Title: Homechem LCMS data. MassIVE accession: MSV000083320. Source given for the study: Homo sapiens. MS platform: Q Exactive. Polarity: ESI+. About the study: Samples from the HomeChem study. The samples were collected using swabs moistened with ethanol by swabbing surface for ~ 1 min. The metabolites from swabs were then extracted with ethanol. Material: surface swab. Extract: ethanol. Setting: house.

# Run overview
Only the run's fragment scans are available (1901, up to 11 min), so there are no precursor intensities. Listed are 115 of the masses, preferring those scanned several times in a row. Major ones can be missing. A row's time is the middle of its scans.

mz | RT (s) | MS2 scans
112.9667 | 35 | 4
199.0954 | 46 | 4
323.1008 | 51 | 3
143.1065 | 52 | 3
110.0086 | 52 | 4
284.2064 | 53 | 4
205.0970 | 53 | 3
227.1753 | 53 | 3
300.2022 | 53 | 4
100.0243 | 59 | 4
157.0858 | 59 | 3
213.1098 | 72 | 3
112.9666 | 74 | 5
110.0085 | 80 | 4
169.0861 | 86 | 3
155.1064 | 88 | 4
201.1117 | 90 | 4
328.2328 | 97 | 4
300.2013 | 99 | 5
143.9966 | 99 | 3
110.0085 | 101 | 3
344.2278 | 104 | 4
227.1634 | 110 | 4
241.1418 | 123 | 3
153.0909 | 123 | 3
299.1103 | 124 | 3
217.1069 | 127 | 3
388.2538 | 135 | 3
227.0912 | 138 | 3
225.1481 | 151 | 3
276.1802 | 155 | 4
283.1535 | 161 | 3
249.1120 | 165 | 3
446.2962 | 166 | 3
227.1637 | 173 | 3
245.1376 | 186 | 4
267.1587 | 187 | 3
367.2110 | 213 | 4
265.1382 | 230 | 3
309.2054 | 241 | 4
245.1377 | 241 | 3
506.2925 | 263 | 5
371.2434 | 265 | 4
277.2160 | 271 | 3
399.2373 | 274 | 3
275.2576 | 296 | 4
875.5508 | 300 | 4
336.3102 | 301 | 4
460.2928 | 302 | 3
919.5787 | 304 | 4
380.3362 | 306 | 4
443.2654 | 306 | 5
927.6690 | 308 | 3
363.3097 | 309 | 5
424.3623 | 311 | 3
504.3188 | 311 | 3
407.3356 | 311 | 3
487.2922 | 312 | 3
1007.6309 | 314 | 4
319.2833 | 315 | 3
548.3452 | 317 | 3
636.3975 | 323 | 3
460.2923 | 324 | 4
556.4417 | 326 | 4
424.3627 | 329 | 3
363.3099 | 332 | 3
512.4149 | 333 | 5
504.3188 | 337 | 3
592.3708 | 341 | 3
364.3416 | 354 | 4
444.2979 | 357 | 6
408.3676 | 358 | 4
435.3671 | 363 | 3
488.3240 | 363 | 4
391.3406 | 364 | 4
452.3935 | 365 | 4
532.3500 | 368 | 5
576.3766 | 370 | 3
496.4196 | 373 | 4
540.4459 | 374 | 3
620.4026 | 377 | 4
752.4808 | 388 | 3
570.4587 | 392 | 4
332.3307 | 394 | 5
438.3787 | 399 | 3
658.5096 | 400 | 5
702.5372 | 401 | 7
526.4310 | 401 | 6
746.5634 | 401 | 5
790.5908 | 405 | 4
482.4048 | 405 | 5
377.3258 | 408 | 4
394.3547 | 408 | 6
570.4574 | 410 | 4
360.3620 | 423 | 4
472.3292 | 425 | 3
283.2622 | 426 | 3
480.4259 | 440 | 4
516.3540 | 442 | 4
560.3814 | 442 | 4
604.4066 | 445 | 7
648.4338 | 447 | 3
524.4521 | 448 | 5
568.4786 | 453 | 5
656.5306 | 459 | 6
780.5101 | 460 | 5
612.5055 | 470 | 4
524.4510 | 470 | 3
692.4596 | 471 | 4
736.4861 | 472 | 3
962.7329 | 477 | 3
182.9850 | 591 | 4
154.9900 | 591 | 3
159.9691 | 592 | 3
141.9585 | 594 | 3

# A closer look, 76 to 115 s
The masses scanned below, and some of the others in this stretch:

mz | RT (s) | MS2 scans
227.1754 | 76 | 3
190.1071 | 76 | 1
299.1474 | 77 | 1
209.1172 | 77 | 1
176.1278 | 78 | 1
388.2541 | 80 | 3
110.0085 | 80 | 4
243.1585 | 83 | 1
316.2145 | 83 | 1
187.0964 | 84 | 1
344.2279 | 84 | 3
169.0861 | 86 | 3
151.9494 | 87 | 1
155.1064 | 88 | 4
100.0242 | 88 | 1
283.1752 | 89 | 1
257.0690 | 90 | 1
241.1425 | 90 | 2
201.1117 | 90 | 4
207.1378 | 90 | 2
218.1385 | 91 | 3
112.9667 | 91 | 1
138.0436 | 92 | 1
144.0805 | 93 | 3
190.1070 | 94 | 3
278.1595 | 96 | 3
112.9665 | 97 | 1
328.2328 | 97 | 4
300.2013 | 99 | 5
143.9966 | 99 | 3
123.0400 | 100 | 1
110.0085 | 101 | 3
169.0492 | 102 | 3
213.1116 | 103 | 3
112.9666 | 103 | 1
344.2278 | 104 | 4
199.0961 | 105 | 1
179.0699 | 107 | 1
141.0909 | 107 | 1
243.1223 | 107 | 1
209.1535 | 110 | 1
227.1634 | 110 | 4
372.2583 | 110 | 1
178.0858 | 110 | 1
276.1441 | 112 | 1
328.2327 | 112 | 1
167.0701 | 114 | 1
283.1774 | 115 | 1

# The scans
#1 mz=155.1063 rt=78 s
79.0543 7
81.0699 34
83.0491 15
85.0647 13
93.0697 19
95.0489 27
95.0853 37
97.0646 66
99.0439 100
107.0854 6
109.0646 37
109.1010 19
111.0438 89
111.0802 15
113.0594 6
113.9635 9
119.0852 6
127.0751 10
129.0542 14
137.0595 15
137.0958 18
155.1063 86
Composition C9H15O2+; not identified further. Estimated probability 1.00.
Peak formulas, by exact mass:
  79.0543 = C6H7+ (C3H8O2 lost)
  81.0699 = C6H9+ (C3H6O2 lost)
  83.0491 = C5H7O+ (C4H8O lost)
  85.0647 = C5H9O+ (C4H6O lost)
  93.0697 = C7H9+ (C2H6O2 lost)
  95.0489 = C6H7O+ (C3H8O lost)
  95.0853 = C7H11+ (C2H4O2 lost)
  97.0646 = C6H9O+ (C3H6O lost)
  99.0439 = C5H7O2+ (C4H8 lost)
  107.0854 = C8H11+ (CH4O2 lost)
  109.0646 = C7H9O+ (C2H6O lost)
  109.1010 = C8H13+ (CH2O2 lost)
  111.0438 = C6H7O2+ (C3H8 lost)
  111.0802 = C7H11O+ (C2H4O lost)
  113.0594 = C6H9O2+ (C3H6 lost)
  119.0852 = C9H11+ (2 H2O lost)
  127.0751 = C7H11O2+ (C2H4 lost)
  137.0958 = C9H13O+ (H2O lost)
  155.1063 = precursor

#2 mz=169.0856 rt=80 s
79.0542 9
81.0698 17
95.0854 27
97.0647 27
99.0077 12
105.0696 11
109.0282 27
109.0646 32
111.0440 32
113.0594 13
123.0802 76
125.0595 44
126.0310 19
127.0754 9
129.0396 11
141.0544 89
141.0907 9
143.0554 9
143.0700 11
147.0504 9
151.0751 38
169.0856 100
Composition C9H13O3+; not identified further. Estimated probability 1.00.
Peak formulas, by exact mass:
  79.0542 = C6H7+ (C3H6O3 lost)
  81.0698 = C6H9+ (C3H4O3 lost)
  95.0854 = C7H11+ (C2H2O3 lost)
  97.0647 = C6H9O+ (C3H4O2 lost)
  99.0077 = C4H3O3+ (C5H10 lost)
  105.0696 = C8H9+ (CH2O2 + H2O lost)
  109.0282 = C6H5O2+ (C3H8O lost)
  109.0646 = C7H9O+ (C2H4O2 lost)
  111.0440 = C6H7O2+ (C3H6O lost)
  113.0594 = C6H9O2+ (C3H4O lost)
  123.0802 = C8H11O+ (CH2O2 lost)
  125.0595 = C7H9O2+ (C2H4O lost)
  126.0310 = C6H6O3+•
  127.0754 = C7H11O2+ (C2H2O lost)
  141.0544 = C7H9O3+ (C2H4 lost)
  141.0907 = C8H13O2+ (CO lost)
  143.0700 = C7H11O3+ (C2H2 lost)
  151.0751 = C9H11O2+ (H2O lost)
  169.0856 = precursor

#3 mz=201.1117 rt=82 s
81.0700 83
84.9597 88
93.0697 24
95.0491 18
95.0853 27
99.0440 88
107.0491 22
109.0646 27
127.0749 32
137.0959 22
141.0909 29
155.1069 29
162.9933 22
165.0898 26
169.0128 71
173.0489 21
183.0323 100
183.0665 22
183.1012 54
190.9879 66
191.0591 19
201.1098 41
Composition C10H17O4+; not identified further. Estimated probability 0.98.
Peak formulas, by exact mass:
  81.0700 = C6H9+
  93.0697 = C7H9+
  95.0491 = C6H7O+
  95.0853 = C7H11+
  99.0440 = C5H7O2+
  107.0491 = C7H7O+
  109.0646 = C7H9O+ (C3H8O3 lost)
  127.0749 = C7H11O2+ (C3H6O2 lost)
  137.0959 = C9H13O+ (CH2O2 + H2O lost)
  141.0909 = C8H13O2+ (C2H4O2 lost)
  155.1069 = C9H15O2+ (CH2O2 lost)
  165.0898 = C10H13O2+ (2 H2O lost)
  183.1012 = C10H15O3+ (H2O lost)
  201.1098 = precursor

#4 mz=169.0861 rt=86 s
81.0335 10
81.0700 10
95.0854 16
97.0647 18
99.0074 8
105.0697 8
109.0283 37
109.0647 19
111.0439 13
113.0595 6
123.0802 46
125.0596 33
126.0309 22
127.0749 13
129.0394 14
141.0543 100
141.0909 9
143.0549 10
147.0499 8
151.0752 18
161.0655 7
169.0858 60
Likely formula C9H12O3 ([M+H]+, ion C9H13O3+). Estimated probability 0.74.
Peak formulas, by exact mass:
  81.0335 = C5H5O+ (C4H8O2 lost)
  81.0700 = C6H9+ (C3H4O3 lost)
  95.0854 = C7H11+ (C2H2O3 lost)
  97.0647 = C6H9O+ (C3H4O2 lost)
  99.0074 = C4H3O3+ (C5H10 lost)
  105.0697 = C8H9+ (CH2O2 + H2O lost)
  109.0283 = C6H5O2+ (C3H8O lost)
  109.0647 = C7H9O+ (C2H4O2 lost)
  111.0439 = C6H7O2+ (C3H6O lost)
  113.0595 = C6H9O2+ (C3H4O lost)
  123.0802 = C8H11O+ (CH2O2 lost)
  125.0596 = C7H9O2+ (C2H4O lost)
  126.0309 = C6H6O3+•
  127.0749 = C7H11O2+ (C2H2O lost)
  141.0543 = C7H9O3+ (C2H4 lost)
  141.0909 = C8H13O2+ (CO lost)
  151.0752 = C9H11O2+ (H2O lost)
  169.0858 = precursor

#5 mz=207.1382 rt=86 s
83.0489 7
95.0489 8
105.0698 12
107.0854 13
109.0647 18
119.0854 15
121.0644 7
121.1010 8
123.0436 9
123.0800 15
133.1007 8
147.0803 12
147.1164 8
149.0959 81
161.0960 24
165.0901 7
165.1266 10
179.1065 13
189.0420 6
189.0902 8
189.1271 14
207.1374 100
Likely formula C13H18O2 ([M+H]+, ion C13H19O2+). Estimated probability 0.78.
Peak formulas, by exact mass:
  83.0489 = C5H7O+
  95.0489 = C6H7O+
  105.0698 = C8H9+
  107.0854 = C8H11+
  109.0647 = C7H9O+ (C6H10O lost)
  119.0854 = C9H11+ (C4H8O2 lost)
  121.0644 = C8H9O+ (C5H10O lost)
  121.1010 = C9H13+ (C4H6O2 lost)
  123.0436 = C7H7O2+ (C6H12 lost)
  123.0800 = C8H11O+ (C5H8O lost)
  133.1007 = C10H13+ (C3H6O2 lost)
  147.0803 = C10H11O+ (C3H8O lost)
  147.1164 = C11H15+ (C2H4O2 lost)
  149.0959 = C10H13O+ (C3H6O lost)
  161.0960 = C11H13O+ (C2H6O lost)
  165.0901 = C10H13O2+ (C3H6 lost)
  165.1266 = C11H17O+ (C2H2O lost)
  179.1065 = C11H15O2+ (C2H4 lost)
  189.1271 = C13H17O+ (H2O lost)
  207.1374 = precursor
Ranked candidates for C13H18O2 [M+H]+:
  4-Oxo-b-ionone, CC(=O)C=CC1=C(C)C(=O)CCC1(C)C 0.07
  CC1=CCC2(O1)C(C)=CC(=O)CC2(C)C 0.06
  3,5,5-trimethyl-4-[(E)-3-oxobut-1-enyl]cyclohex-3-en-1-one, CC(=O)C=CC1=C(C)CC(=O)CC1(C)C 0.05
  not listed 0.82

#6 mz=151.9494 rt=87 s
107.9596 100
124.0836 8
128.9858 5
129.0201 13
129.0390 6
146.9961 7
Likely inorganic or metal-containing ion. Estimated probability 0.80.

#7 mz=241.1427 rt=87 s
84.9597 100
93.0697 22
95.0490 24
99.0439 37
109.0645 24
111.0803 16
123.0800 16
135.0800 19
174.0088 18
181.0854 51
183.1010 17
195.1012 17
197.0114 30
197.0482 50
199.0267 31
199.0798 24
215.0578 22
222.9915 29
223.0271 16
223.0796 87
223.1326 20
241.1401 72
Composition C13H21O4+; not identified further. A better scan would help confirm this.

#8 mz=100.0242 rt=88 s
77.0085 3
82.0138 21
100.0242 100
Likely magnesium adduct ion: MgC2H6NO2+. Estimated probability 0.55.

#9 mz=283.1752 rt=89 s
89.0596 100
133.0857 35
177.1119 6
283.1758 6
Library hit: Hexaethylene glycol; C12H26O7; [M+H]+; OCCOCCOCCOCCOCCOCCO.
Peak formulas, by exact mass:
  89.0596 = C4H9O2+ (*CCOCCO)
  133.0857 = C6H13O3+ (*CCOCCOCCO)
  177.1119 = C8H17O4+ (*CCOCCOCCOCCO)
  283.1758 = precursor

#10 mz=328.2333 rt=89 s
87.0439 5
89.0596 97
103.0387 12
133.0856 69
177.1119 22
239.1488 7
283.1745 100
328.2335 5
[M+NH4]+ of C14H30O7; best candidate, uncertain: CCOCCOCCOCCOCCOCCOCCO. Estimated probability 0.63. Likely class: Organooxygen compounds.
Peak formulas, by exact mass:
  87.0439 = C4H7O2+
  89.0596 = C4H9O2+
  103.0387 = C4H7O3+
  133.0856 = C6H13O3+
  177.1119 = C8H17O4+
  239.1488 = C10H23O6+ (C4H11NO lost)
  283.1745 = C12H27O7+ (C2H7N lost)
  328.2335 = precursor
Ranked candidates for C14H30O7 [M+NH4]+:
  CCOCCOCCOCCOCCOCCOCCO 0.63
  not listed 0.37

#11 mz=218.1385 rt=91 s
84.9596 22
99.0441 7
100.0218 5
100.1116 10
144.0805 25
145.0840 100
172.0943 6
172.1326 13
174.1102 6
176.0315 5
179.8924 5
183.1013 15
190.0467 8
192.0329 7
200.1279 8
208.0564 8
Best ion formula, uncertain: C10H20NO4+. Some main peaks are unassigned, so the spectrum may be mixed.

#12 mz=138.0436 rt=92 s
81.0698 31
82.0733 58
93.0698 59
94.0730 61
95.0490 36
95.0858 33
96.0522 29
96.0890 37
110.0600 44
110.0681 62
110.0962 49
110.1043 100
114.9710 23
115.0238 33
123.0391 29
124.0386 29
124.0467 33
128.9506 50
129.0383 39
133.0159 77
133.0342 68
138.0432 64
No confident formula. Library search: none.

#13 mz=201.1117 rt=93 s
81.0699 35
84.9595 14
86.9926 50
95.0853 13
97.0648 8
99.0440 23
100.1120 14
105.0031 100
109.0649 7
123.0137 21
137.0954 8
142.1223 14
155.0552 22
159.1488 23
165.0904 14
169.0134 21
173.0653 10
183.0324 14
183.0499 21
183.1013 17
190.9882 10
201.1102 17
Best ion formula, uncertain: C10H17O4+. A better scan would help confirm this. Some main peaks are unassigned, so the spectrum may be mixed.

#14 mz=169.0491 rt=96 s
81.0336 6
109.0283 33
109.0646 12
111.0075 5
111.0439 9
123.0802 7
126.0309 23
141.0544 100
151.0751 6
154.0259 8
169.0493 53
Composition C8H9O4+; not identified further. Estimated probability 1.00.
Peak formulas, by exact mass:
  81.0336 = C5H5O+ (C3H4O3 lost)
  109.0283 = C6H5O2+ (C2H4O2 lost)
  111.0075 = C5H3O3+ (C3H6O lost)
  111.0439 = C6H7O2+ (C2H2O2 lost)
  126.0309 = C6H6O3+•
  141.0544 = C7H9O3+ (CO lost)
  169.0493 = precursor

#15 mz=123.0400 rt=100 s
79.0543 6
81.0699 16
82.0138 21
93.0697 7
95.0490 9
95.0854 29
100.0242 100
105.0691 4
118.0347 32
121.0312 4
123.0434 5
Likely magnesium adduct ion: MgC4H7N2O+. Estimated probability 0.92.

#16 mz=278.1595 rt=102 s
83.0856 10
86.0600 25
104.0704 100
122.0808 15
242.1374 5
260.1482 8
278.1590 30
Likely formula C12H23NO6 ([M+H]+, ion C12H24NO6+). Estimated probability 0.99.
Peak formulas, by exact mass:
  83.0856 = C6H11+
  86.0600 = C4H8NO+
  104.0704 = C4H10NO2+
  122.0808 = C4H12NO3+
  242.1374 = C12H20NO4+ (2 H2O lost)
  260.1482 = C12H22NO5+ (H2O lost)
  278.1590 = precursor

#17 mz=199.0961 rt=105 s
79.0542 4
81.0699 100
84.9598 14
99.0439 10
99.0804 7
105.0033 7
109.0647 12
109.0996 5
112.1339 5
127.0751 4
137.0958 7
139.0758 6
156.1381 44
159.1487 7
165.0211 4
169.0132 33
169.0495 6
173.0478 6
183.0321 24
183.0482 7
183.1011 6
Composition C10H15O4+; not identified further. Estimated probability 0.97.
Peak formulas, by exact mass:
  79.0542 = C6H7+
  81.0699 = C6H9+
  99.0439 = C5H7O2+
  99.0804 = C6H11O+
  109.0647 = C7H9O+ (C3H6O3 lost)
  127.0751 = C7H11O2+ (C3H4O2 lost)
  137.0958 = C9H13O+ (CH2O3 lost)
  139.0758 = C8H11O2+ (C2H4O2 lost)
  169.0495 = C8H9O4+ (C2H6 lost)

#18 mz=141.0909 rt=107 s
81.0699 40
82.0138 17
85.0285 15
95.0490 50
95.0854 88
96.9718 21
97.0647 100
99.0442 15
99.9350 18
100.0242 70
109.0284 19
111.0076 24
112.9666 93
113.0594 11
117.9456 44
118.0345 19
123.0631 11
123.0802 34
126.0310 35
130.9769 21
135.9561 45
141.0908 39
Likely formula C8H12O2 ([M+H]+, ion C8H13O2+).

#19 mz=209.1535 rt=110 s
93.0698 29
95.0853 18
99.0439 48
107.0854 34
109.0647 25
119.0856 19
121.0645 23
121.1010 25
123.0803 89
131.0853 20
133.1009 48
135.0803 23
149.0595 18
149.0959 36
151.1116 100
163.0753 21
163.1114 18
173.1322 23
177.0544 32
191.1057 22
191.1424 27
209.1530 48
Composition C13H21O2+; not identified further. Estimated probability 1.00.
Peak formulas, by exact mass:
  93.0698 = C7H9+
  95.0853 = C7H11+
  99.0439 = C5H7O2+
  107.0854 = C8H11+
  109.0647 = C7H9O+
  119.0856 = C9H11+ (C4H10O2 lost)
  121.0645 = C8H9O+ (C5H12O lost)
  121.1010 = C9H13+ (C4H8O2 lost)
  123.0803 = C8H11O+ (C5H10O lost)
  131.0853 = C10H11+
  133.1009 = C10H13+ (C3H8O2 lost)
  135.0803 = C9H11O+ (C4H10O lost)
  149.0959 = C10H13O+ (C3H8O lost)
  151.1116 = C10H15O+ (C3H6O lost)
  163.1114 = C11H15O+ (C2H6O lost)
  173.1322 = C13H17+ (2 H2O lost)
  191.1424 = C13H19O+ (H2O lost)
  209.1530 = precursor

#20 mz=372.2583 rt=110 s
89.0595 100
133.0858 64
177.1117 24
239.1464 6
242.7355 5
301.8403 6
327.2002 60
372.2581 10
Likely formula C16H34O8 ([M+NH4]+, ion C16H38NO8+). Estimated probability 0.94. Likely class: Organooxygen compounds.
Peak formulas, by exact mass:
  89.0595 = C4H9O2+
  133.0858 = C6H13O3+
  177.1117 = C8H17O4+
  327.2002 = C14H31O8+ (C2H7N lost)
  372.2581 = precursor
Ranked candidates for C16H34O8 [M+NH4]+:
  CCOCCOCCOCCOCCOCCOCCOCCO 0.20
  not listed 0.80

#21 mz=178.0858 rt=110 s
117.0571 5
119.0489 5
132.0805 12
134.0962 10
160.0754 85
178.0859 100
Likely formula C10H11NO2 ([M+H]+, ion C10H12NO2+). Estimated probability 0.90.
Peak formulas, by exact mass:
  119.0489 = C8H7O+ (C2H5NO lost)
  132.0805 = C9H10N+ (CH2O2 lost)
  134.0962 = C9H12N+ (CO2 lost)
  160.0754 = C10H10NO+ (H2O lost)
  178.0859 = precursor
Ranked candidates for C10H11NO2 [M+H]+:
  CN1CC23CC1C=CC2=CC(=O)O3 0.07
  3-(methylaminomethyl)-3H-2-benzofuran-1-one, CNCC1OC(=O)c2ccccc21 0.06
  not listed 0.87

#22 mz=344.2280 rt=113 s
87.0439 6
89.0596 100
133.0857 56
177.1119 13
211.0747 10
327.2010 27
C14H30O8, seen as [M+NH4]+; assigned to heptaethylene glycol, OCCOCCOCCOCCOCCOCCOCCO. Estimated probability 0.95. Likely class: Organooxygen compounds.
Peak formulas, by exact mass:
  87.0439 = C4H7O2+
  89.0596 = C4H9O2+ (*CCOCCO)
  133.0857 = C6H13O3+ (*CCOCCOCCO)
  177.1119 = C8H17O4+ (*CCOCCOCCOCCO)
  327.2010 = C14H31O8+ (NH3 lost)
Ranked candidates for C14H30O8 [M+NH4]+:
  heptaethylene glycol, OCCOCCOCCOCCOCCOCCOCCO 0.95
  not listed 0.05

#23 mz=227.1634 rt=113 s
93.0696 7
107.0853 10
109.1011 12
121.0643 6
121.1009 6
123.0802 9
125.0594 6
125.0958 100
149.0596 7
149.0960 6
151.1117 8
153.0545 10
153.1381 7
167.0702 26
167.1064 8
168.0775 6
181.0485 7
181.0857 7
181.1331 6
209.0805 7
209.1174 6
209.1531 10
Likely formula C13H22O3 ([M+H]+, ion C13H23O3+). Estimated probability 0.95.
Peak formulas, by exact mass:
  93.0696 = C7H9+
  107.0853 = C8H11+
  109.1011 = C8H13+
  121.0643 = C8H9O+
  121.1009 = C9H13+
  123.0802 = C8H11O+
  125.0594 = C7H9O2+
  125.0958 = C8H13O+
  149.0960 = C10H13O+
  151.1117 = C10H15O+ (C3H8O2 lost)
  167.1064 = C10H15O2+ (C3H8O lost)
  209.1531 = C13H21O2+ (H2O lost)

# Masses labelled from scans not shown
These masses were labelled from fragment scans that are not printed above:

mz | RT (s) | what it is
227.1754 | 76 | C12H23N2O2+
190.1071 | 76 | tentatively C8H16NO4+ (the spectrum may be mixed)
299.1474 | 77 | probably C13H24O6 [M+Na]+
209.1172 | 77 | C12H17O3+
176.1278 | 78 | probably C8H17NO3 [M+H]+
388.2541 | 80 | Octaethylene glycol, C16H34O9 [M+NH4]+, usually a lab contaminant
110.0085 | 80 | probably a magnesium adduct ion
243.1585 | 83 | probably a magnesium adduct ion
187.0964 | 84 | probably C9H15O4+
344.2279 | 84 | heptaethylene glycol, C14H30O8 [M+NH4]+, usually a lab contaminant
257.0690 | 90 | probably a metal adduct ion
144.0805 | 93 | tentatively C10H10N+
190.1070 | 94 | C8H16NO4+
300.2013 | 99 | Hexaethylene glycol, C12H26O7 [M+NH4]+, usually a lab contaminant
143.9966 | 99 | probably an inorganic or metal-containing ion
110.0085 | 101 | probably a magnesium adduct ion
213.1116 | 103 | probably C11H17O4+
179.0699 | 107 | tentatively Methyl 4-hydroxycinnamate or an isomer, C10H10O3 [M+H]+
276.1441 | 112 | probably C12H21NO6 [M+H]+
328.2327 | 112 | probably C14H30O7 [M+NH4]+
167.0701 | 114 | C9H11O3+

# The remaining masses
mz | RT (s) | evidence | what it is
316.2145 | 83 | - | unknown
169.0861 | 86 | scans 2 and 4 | probably C9H12O3 [M+H]+
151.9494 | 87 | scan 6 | probably an inorganic or metal-containing ion
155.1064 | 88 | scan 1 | C9H15O2+
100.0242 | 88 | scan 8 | probably a magnesium adduct ion
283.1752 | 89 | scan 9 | putatively Hexaethylene glycol, C12H26O7 [M+H]+, usually a lab contaminant
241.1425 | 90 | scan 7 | probably C13H21O4+
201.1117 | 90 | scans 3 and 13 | C10H17O4+
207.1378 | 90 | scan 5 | probably C13H18O2 [M+H]+
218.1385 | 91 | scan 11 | tentatively C10H20NO4+ (the spectrum may be mixed)
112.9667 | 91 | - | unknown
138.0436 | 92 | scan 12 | unknown
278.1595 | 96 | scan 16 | probably C12H23NO6 [M+H]+
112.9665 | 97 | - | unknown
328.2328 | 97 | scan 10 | tentatively CCOCCOCCOCCOCCOCCOCCO, C14H30O7 [M+NH4]+, usually a lab contaminant
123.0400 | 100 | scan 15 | probably a magnesium adduct ion
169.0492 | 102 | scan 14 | C8H9O4+
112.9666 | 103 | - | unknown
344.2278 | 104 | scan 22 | heptaethylene glycol, C14H30O8 [M+NH4]+, usually a lab contaminant
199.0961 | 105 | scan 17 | C10H15O4+
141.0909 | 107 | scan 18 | probably C8H12O2 [M+H]+
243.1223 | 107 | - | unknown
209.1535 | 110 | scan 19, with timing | probably [M+H-H2O]+ of the molecule that gives 227.1634 (C13H22O3)
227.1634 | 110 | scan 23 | probably C13H22O3 [M+H]+
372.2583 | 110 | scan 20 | probably C16H34O8 [M+NH4]+
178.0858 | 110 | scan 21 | probably C10H11NO2 [M+H]+
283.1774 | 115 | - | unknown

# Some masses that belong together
- At 110 s, 2 masses probably come from one molecule, C13H22O3: 227.1634 [M+H]+ and 209.1535 [M+H-H2O]+.